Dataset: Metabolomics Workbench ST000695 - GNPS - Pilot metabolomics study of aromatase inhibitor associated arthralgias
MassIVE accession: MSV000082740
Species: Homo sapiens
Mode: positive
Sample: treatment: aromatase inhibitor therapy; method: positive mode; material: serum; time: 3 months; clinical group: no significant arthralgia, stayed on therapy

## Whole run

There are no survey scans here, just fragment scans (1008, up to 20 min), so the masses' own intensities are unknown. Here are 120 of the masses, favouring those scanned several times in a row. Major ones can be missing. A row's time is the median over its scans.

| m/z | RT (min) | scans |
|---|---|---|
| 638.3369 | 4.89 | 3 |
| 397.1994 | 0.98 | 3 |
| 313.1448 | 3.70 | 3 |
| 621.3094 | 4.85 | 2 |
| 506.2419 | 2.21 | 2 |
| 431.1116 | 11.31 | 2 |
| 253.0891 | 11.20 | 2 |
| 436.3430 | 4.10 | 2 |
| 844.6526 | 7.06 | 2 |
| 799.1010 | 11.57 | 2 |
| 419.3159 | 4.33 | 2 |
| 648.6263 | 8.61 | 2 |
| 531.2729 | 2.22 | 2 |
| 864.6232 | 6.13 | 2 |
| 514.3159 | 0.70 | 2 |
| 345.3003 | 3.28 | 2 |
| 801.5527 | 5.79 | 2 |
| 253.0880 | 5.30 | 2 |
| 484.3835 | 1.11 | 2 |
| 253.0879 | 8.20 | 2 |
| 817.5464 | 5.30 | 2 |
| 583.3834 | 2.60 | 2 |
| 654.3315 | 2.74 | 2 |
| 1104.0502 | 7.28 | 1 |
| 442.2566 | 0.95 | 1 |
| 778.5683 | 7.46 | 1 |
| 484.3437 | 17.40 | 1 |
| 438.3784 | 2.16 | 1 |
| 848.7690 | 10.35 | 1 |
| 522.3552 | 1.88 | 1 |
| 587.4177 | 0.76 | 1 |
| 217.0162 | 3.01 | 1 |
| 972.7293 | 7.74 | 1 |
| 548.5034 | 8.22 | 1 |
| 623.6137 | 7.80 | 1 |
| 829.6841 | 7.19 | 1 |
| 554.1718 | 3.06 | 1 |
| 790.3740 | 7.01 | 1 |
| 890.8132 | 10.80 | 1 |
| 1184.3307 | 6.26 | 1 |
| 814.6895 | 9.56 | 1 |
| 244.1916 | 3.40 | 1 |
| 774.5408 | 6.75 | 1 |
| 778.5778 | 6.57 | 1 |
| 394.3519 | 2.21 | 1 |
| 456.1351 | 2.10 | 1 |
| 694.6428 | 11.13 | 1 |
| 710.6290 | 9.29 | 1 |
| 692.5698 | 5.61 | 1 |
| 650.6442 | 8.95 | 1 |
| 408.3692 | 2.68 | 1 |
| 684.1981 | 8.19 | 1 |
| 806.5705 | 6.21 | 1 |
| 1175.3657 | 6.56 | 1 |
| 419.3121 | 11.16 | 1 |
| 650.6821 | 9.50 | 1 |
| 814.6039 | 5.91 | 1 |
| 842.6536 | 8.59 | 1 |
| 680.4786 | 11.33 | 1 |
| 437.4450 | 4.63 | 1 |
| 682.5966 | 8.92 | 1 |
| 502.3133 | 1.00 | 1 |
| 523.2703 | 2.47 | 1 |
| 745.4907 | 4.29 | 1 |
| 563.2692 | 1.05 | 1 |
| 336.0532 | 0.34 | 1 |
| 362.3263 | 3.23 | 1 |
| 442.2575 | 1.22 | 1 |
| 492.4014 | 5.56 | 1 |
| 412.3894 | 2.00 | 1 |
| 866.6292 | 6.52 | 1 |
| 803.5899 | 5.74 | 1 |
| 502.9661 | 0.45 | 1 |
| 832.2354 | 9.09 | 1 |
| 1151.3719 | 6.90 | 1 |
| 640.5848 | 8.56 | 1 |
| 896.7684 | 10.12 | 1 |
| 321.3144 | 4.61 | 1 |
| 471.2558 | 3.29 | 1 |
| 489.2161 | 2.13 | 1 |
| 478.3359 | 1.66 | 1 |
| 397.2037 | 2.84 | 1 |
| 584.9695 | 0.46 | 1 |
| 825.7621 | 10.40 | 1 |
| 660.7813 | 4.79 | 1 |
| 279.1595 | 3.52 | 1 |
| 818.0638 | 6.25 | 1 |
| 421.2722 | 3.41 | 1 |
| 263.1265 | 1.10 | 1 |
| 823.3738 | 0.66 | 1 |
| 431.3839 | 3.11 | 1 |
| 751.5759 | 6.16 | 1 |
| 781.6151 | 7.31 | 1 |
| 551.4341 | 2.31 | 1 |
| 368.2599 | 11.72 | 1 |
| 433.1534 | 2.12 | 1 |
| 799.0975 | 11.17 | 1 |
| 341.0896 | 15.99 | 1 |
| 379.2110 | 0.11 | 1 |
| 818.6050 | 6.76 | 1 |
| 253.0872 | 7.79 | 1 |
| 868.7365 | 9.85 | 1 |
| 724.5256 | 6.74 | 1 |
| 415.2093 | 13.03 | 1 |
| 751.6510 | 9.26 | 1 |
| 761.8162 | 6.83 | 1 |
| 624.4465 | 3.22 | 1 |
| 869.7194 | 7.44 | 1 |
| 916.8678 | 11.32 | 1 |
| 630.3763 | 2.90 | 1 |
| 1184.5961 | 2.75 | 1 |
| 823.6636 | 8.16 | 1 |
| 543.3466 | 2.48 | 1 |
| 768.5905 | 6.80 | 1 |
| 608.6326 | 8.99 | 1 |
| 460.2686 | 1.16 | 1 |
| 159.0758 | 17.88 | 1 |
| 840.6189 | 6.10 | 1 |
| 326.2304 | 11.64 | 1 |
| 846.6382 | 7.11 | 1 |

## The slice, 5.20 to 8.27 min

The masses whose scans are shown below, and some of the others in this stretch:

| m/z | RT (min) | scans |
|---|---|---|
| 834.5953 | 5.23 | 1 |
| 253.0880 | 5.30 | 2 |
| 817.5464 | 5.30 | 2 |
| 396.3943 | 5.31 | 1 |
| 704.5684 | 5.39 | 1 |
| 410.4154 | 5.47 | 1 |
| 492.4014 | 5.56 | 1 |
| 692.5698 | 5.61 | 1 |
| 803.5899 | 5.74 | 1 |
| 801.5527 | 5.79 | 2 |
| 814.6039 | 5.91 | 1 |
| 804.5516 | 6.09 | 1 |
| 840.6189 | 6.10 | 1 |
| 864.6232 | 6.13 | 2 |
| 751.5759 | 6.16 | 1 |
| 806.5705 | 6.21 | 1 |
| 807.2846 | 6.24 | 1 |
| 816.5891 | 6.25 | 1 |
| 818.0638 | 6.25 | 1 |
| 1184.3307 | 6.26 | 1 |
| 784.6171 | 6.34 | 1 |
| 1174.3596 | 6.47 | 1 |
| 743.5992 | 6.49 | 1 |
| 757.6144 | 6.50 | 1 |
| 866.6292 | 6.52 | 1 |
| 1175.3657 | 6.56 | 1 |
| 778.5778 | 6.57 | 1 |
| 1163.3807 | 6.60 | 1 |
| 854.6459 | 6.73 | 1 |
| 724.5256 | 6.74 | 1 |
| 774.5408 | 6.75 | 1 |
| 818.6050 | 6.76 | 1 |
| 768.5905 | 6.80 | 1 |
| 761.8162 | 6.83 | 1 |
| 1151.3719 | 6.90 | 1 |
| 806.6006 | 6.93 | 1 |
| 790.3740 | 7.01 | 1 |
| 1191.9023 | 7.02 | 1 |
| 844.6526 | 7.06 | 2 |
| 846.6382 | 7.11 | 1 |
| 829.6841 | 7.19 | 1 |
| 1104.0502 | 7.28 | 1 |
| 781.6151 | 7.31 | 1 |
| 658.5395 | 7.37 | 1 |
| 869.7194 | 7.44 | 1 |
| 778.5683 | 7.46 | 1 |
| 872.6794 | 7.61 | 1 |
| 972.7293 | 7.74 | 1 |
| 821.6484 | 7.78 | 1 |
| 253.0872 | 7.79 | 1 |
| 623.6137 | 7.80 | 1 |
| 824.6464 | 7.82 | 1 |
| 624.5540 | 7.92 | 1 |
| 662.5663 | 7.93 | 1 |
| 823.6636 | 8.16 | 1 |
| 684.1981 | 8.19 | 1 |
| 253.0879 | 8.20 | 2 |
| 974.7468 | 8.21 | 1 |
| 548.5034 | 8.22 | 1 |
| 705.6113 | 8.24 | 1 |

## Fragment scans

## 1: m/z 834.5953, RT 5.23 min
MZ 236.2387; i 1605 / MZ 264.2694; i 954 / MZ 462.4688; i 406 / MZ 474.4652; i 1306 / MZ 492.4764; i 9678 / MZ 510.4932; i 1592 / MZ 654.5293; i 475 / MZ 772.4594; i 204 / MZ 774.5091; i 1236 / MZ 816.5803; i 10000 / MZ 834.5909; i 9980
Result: [M+H]+ of C44H83NO13. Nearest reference: Hex2Cer 32:1;O2; the fit is partial. Belongs to dihexosylceramide.
Assigned peaks:
- 834.5909 = precursor
- 816.5803 = C44H82NO12+
- 474.4652 = C32H60NO+
- 264.2694 = C18H34N+
- 236.2387 = C16H30N+

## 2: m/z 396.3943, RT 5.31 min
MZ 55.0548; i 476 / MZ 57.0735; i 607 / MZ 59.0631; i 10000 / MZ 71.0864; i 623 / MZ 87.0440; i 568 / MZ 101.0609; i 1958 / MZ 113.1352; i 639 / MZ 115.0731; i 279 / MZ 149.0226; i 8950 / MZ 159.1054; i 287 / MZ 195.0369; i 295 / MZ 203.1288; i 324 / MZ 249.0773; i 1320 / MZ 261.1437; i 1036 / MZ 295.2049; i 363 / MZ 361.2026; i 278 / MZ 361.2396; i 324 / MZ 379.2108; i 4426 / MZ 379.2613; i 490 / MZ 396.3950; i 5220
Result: Small ions: 101.0609 C5H9O2+, 87.0440 C4H7O2+, 71.0864 C5H11+. No confident formula. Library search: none.

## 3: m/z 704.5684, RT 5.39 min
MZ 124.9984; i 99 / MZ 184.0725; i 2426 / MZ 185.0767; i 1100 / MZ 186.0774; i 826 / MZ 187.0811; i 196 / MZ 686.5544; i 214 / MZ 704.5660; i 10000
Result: Tentative composition C38H79N3O6P+. Another ion of the same compound would help confirm this. Estimated probability 0.51.
Assigned peaks:
- 704.5660 = precursor
- 124.9984 = C4HN2O3+

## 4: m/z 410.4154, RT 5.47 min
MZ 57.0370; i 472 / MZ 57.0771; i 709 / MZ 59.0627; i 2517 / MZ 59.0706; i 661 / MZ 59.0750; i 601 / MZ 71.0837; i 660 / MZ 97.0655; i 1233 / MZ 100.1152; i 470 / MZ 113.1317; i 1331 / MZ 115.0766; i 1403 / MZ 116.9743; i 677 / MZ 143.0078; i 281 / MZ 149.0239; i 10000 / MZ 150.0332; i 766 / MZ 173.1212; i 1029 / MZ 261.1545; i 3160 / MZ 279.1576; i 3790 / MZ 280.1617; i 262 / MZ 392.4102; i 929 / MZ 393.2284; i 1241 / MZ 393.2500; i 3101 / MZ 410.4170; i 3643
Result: Small ions: 115.0766 C6H11O2+, 113.1317 C8H17+, 97.0655 C6H9O+. No confident formula. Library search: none.

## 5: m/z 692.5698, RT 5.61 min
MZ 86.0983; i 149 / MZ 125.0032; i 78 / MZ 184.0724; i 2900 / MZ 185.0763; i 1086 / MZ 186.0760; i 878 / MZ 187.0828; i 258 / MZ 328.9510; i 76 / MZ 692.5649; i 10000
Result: Ranked ion formulas (unconfirmed): C37H79N3O6P+ 0.08. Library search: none.

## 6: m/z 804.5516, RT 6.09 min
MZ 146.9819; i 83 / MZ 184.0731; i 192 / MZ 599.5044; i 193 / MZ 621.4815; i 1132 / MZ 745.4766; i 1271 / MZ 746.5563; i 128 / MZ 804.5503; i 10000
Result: Ion C44H80NNaO8P+, likely [M+Na]+ of C44H80NO8P; structure open. Estimated probability 0.91. Class: Glycerophospholipids.
Assigned peaks:
- 804.5503 = precursor
- 745.4766 = C41H71NaO8P+
- 146.9819 = C2H5NaO4P+

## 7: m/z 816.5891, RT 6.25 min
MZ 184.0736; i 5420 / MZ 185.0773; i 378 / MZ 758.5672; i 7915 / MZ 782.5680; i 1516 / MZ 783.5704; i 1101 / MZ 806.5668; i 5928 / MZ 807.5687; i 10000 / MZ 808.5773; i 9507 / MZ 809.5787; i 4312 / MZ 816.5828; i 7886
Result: ether phosphatidylcholine; PC O-40:8; C48H82NO7P; [M+H]+. Only the total of carbons and double bonds is known.
Assigned peaks:
- 816.5828 = precursor
- 782.5680 = C48H79O6P+•
- 758.5672 = C46H79O6P+•
- 184.0736 = C5H15NO4P+

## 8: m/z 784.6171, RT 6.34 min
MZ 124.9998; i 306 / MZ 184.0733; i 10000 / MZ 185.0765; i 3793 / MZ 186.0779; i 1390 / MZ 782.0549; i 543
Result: The ion is C45H87NO7P+. Estimated probability 0.92. Class: Glycerophospholipids. A better scan would help confirm this.
Assigned peaks:
- 184.0733 = C5H15NO4P+

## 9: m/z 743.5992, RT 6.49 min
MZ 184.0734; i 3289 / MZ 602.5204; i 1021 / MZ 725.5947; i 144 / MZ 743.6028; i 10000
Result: Ion C42H84N2O6P+, likely [M+H]+ of C42H83N2O6P; structure open. Estimated probability 0.98. Class: Sphingolipids.
Assigned peaks:
- 743.6028 = precursor
- 725.5947 = C42H82N2O5P+
- 184.0734 = C5H15NO4P+

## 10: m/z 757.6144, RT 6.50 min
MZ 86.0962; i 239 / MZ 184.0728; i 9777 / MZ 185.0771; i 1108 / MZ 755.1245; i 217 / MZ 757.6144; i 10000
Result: Ion C43H86N2O6P+, likely [M+H]+ of C43H85N2O6P; structure open. Estimated probability 0.99. Class: Sphingolipids.
Assigned peaks:
- 757.6144 = precursor
- 184.0728 = C5H15NO4P+

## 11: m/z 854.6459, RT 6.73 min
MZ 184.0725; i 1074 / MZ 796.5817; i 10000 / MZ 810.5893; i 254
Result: [2M+NH4]+ of C26H42O4; a weak lead is Diisononyl phthalate, CC(C)CCCCCCOC(=O)c1ccccc1C(=O)OCCCCCCC(C)C or something close to it. Another ion of the same compound would help confirm this. Estimated probability 0.51.
Assigned peaks:
- 796.5817 = C49H80O8+•

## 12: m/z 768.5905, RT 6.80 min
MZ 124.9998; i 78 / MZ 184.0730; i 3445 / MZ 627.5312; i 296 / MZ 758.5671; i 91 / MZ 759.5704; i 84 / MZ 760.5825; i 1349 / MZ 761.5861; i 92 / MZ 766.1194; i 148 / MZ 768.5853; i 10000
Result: Level 3: PC O-36:4 | C44H82NO7P | [M+H]+.
Assigned peaks:
- 768.5853 = precursor
- 184.0730 = C5H15NO4P+

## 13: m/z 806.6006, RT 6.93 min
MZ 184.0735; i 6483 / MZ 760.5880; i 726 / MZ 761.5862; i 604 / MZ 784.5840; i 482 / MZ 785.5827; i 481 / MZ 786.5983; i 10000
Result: The ion is best explained as C47H85NO7P+.
Assigned peaks:
- 761.5862 = C46H82O6P+
- 184.0735 = C5H15NO4P+

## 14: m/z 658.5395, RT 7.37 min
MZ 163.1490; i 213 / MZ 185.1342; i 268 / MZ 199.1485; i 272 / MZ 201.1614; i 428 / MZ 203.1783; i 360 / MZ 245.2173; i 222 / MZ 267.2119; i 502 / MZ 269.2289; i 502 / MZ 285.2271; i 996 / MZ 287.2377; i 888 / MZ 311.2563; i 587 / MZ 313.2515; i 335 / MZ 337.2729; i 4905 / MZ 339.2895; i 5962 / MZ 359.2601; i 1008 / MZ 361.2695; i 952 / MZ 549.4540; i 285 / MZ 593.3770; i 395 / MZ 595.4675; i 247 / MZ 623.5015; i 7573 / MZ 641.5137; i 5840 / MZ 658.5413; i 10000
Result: Lipid: DG 38:6 (C41H68O5, [M+NH4]+). Only the total of carbons and double bonds is known.
Assigned peaks:
- 658.5413 = precursor
- 641.5137 = C41H69O5+
- 623.5015 = C41H67O4+
- 359.2601 = C23H35O3+
- 339.2895 = C21H39O3+
- 337.2729 = C21H37O3+
- 313.2515 = C22H33O+
- 311.2563 = C19H35O3+
- 287.2377 = C20H31O+
- 267.2119 = C20H27+
- 203.1783 = C15H23+

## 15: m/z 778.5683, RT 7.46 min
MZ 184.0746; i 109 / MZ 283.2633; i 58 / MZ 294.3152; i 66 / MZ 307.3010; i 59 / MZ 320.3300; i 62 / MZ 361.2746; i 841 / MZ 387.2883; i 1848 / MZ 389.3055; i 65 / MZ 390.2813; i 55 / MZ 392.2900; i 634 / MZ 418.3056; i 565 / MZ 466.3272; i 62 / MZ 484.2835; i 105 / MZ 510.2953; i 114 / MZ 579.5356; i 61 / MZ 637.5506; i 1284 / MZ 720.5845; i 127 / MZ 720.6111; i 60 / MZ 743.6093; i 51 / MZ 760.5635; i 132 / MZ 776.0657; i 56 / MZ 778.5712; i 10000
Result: The ion is C45H81NO7P+. Estimated probability 1.00. Class: Glycerophospholipids.
Assigned peaks:
- 778.5712 = precursor
- 760.5635 = C45H79NO6P+
- 510.2953 = C27H45NO6P+
- 484.2835 = C25H43NO6P+
- 418.3056 = C22H45NO4P+
- 392.2900 = C20H43NO4P+
- 387.2883 = C25H39O3+
- 361.2746 = C23H37O3+

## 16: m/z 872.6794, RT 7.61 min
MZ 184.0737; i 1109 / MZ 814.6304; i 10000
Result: Tentative composition C49H95NO9P+. Another ion of the same compound would help confirm this. Estimated probability 0.64.
Assigned peaks:
- 814.6304 = C46H89NO8P+
- 184.0737 = C5H15NO4P+

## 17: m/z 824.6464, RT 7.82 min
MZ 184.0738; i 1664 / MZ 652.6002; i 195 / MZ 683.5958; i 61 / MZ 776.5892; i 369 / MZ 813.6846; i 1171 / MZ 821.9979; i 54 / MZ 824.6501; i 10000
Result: ether phosphatidylcholine; PC O-40:4; C48H90NO7P; [M+H]+. Sum composition; the individual chains are not resolved.
Assigned peaks:
- 824.6501 = precursor
- 184.0738 = C5H15NO4P+

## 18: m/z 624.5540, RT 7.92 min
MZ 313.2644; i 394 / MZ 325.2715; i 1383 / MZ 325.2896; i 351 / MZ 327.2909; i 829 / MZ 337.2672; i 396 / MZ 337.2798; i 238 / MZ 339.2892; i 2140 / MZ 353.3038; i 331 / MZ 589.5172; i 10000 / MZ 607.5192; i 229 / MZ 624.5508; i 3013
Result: [M+NH4]+ of DG 35:2, C38H70O5 (rule-based lipid annotation).
Assigned peaks:
- 624.5508 = precursor
- 589.5172 = C38H69O4+
- 339.2892 = C21H39O3+
- 327.2909 = C20H39O3+

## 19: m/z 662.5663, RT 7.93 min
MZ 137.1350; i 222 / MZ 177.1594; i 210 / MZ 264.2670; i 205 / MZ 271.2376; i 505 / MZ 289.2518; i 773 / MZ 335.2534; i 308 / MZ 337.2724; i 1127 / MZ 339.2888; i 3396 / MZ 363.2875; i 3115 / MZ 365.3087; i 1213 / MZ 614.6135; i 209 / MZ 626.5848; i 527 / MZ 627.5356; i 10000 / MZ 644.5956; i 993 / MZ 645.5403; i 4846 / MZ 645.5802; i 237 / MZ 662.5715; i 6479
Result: [M+NH4]+ of DG 38:4, C41H72O5 (rule-based lipid annotation). Only the total of carbons and double bonds is known.
Assigned peaks:
- 662.5715 = precursor
- 627.5356 = C41H71O4+
- 363.2875 = C23H39O3+
- 339.2888 = C21H39O3+
- 337.2724 = C21H37O3+
- 289.2518 = C20H33O+

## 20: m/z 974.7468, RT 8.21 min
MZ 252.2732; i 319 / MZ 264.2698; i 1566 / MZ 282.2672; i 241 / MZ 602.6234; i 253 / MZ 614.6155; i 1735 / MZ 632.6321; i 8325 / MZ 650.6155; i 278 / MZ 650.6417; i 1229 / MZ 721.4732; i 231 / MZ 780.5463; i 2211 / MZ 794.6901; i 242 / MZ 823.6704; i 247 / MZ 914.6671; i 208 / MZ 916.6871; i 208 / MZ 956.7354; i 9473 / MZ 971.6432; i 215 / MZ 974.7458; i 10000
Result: Ion C54H104NO13+, likely [M+H]+ of C54H103NO13; structure open. Estimated probability 0.99. Class: Sphingolipids.
Assigned peaks:
- 974.7458 = precursor
- 956.7354 = C54H102NO12+
- 780.5463 = C40H78NO13+
- 650.6417 = C42H84NO3+
- 632.6321 = C42H82NO2+
- 264.2698 = C18H34N+

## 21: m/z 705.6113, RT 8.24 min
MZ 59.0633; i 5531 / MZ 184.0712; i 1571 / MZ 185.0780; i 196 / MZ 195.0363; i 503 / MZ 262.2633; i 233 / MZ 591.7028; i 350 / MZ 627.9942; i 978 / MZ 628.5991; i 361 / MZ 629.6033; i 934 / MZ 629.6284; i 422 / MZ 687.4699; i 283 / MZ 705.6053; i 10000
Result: Tentative composition C43H81N2O5+. Another ion of the same compound would help confirm this.

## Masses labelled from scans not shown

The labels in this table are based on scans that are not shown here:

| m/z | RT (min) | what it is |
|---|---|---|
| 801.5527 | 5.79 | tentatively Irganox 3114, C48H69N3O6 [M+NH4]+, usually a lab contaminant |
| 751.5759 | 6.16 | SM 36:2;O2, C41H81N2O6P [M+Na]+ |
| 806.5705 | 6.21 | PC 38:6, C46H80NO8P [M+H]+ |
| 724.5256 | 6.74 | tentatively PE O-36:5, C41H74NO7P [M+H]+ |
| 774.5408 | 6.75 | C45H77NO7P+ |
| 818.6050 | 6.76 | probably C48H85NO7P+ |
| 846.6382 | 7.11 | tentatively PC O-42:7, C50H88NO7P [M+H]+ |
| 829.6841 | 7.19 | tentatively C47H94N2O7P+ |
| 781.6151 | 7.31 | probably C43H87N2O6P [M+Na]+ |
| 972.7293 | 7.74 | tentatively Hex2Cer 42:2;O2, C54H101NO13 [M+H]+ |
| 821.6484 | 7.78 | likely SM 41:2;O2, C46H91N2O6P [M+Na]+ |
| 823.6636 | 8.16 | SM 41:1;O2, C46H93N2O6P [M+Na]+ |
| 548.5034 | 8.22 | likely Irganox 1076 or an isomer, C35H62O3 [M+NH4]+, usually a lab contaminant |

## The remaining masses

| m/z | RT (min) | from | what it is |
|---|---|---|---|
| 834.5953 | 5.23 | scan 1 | tentatively Hex2Cer 32:1;O2 or an isomer, C44H83NO13 [M+H]+ |
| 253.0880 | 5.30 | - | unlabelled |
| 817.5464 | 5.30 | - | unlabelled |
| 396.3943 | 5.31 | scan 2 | unlabelled |
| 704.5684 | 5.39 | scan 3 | tentatively C38H79N3O6P+ |
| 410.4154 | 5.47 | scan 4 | unlabelled |
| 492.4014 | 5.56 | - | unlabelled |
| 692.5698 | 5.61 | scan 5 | unlabelled |
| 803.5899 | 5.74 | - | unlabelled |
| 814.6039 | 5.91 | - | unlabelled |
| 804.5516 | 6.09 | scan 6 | probably C44H80NO8P [M+Na]+ |
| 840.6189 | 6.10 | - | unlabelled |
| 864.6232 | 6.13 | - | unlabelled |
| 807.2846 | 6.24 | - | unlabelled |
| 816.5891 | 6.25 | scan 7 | PC O-40:8, C48H82NO7P [M+H]+ |
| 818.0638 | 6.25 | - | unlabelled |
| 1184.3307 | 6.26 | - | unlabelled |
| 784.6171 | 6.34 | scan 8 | probably C45H87NO7P+ |
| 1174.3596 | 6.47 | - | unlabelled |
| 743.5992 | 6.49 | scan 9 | probably C42H83N2O6P [M+H]+ |
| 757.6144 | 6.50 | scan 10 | probably C43H85N2O6P [M+H]+ |
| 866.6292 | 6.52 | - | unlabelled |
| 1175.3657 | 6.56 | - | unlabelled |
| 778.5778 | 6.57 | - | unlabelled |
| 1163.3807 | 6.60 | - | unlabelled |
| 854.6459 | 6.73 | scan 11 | tentatively Diisononyl phthalate or an isomer, C26H42O4 [2M+NH4]+, usually a lab contaminant |
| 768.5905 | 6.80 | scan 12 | PC O-36:4, C44H82NO7P [M+H]+ |
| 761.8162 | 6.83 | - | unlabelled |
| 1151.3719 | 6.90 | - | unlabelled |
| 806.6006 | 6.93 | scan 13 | C47H85NO7P+ |
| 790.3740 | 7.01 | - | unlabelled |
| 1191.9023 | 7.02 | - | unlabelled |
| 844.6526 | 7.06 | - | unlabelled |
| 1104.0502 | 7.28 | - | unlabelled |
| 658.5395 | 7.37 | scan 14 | DG 38:6, C41H68O5 [M+NH4]+ |
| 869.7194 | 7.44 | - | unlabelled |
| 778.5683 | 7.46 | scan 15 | C45H81NO7P+ |
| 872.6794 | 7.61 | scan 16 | tentatively C49H95NO9P+ |
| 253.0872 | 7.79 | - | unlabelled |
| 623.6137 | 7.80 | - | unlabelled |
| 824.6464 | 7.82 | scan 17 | PC O-40:4, C48H90NO7P [M+H]+ |
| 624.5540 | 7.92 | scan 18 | DG 35:2, C38H70O5 [M+NH4]+ |
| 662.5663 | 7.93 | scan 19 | DG 38:4, C41H72O5 [M+NH4]+ |
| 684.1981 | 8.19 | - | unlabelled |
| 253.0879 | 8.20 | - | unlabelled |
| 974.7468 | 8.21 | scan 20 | probably C54H103NO13 [M+H]+ |
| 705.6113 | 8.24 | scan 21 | tentatively C43H81N2O5+ |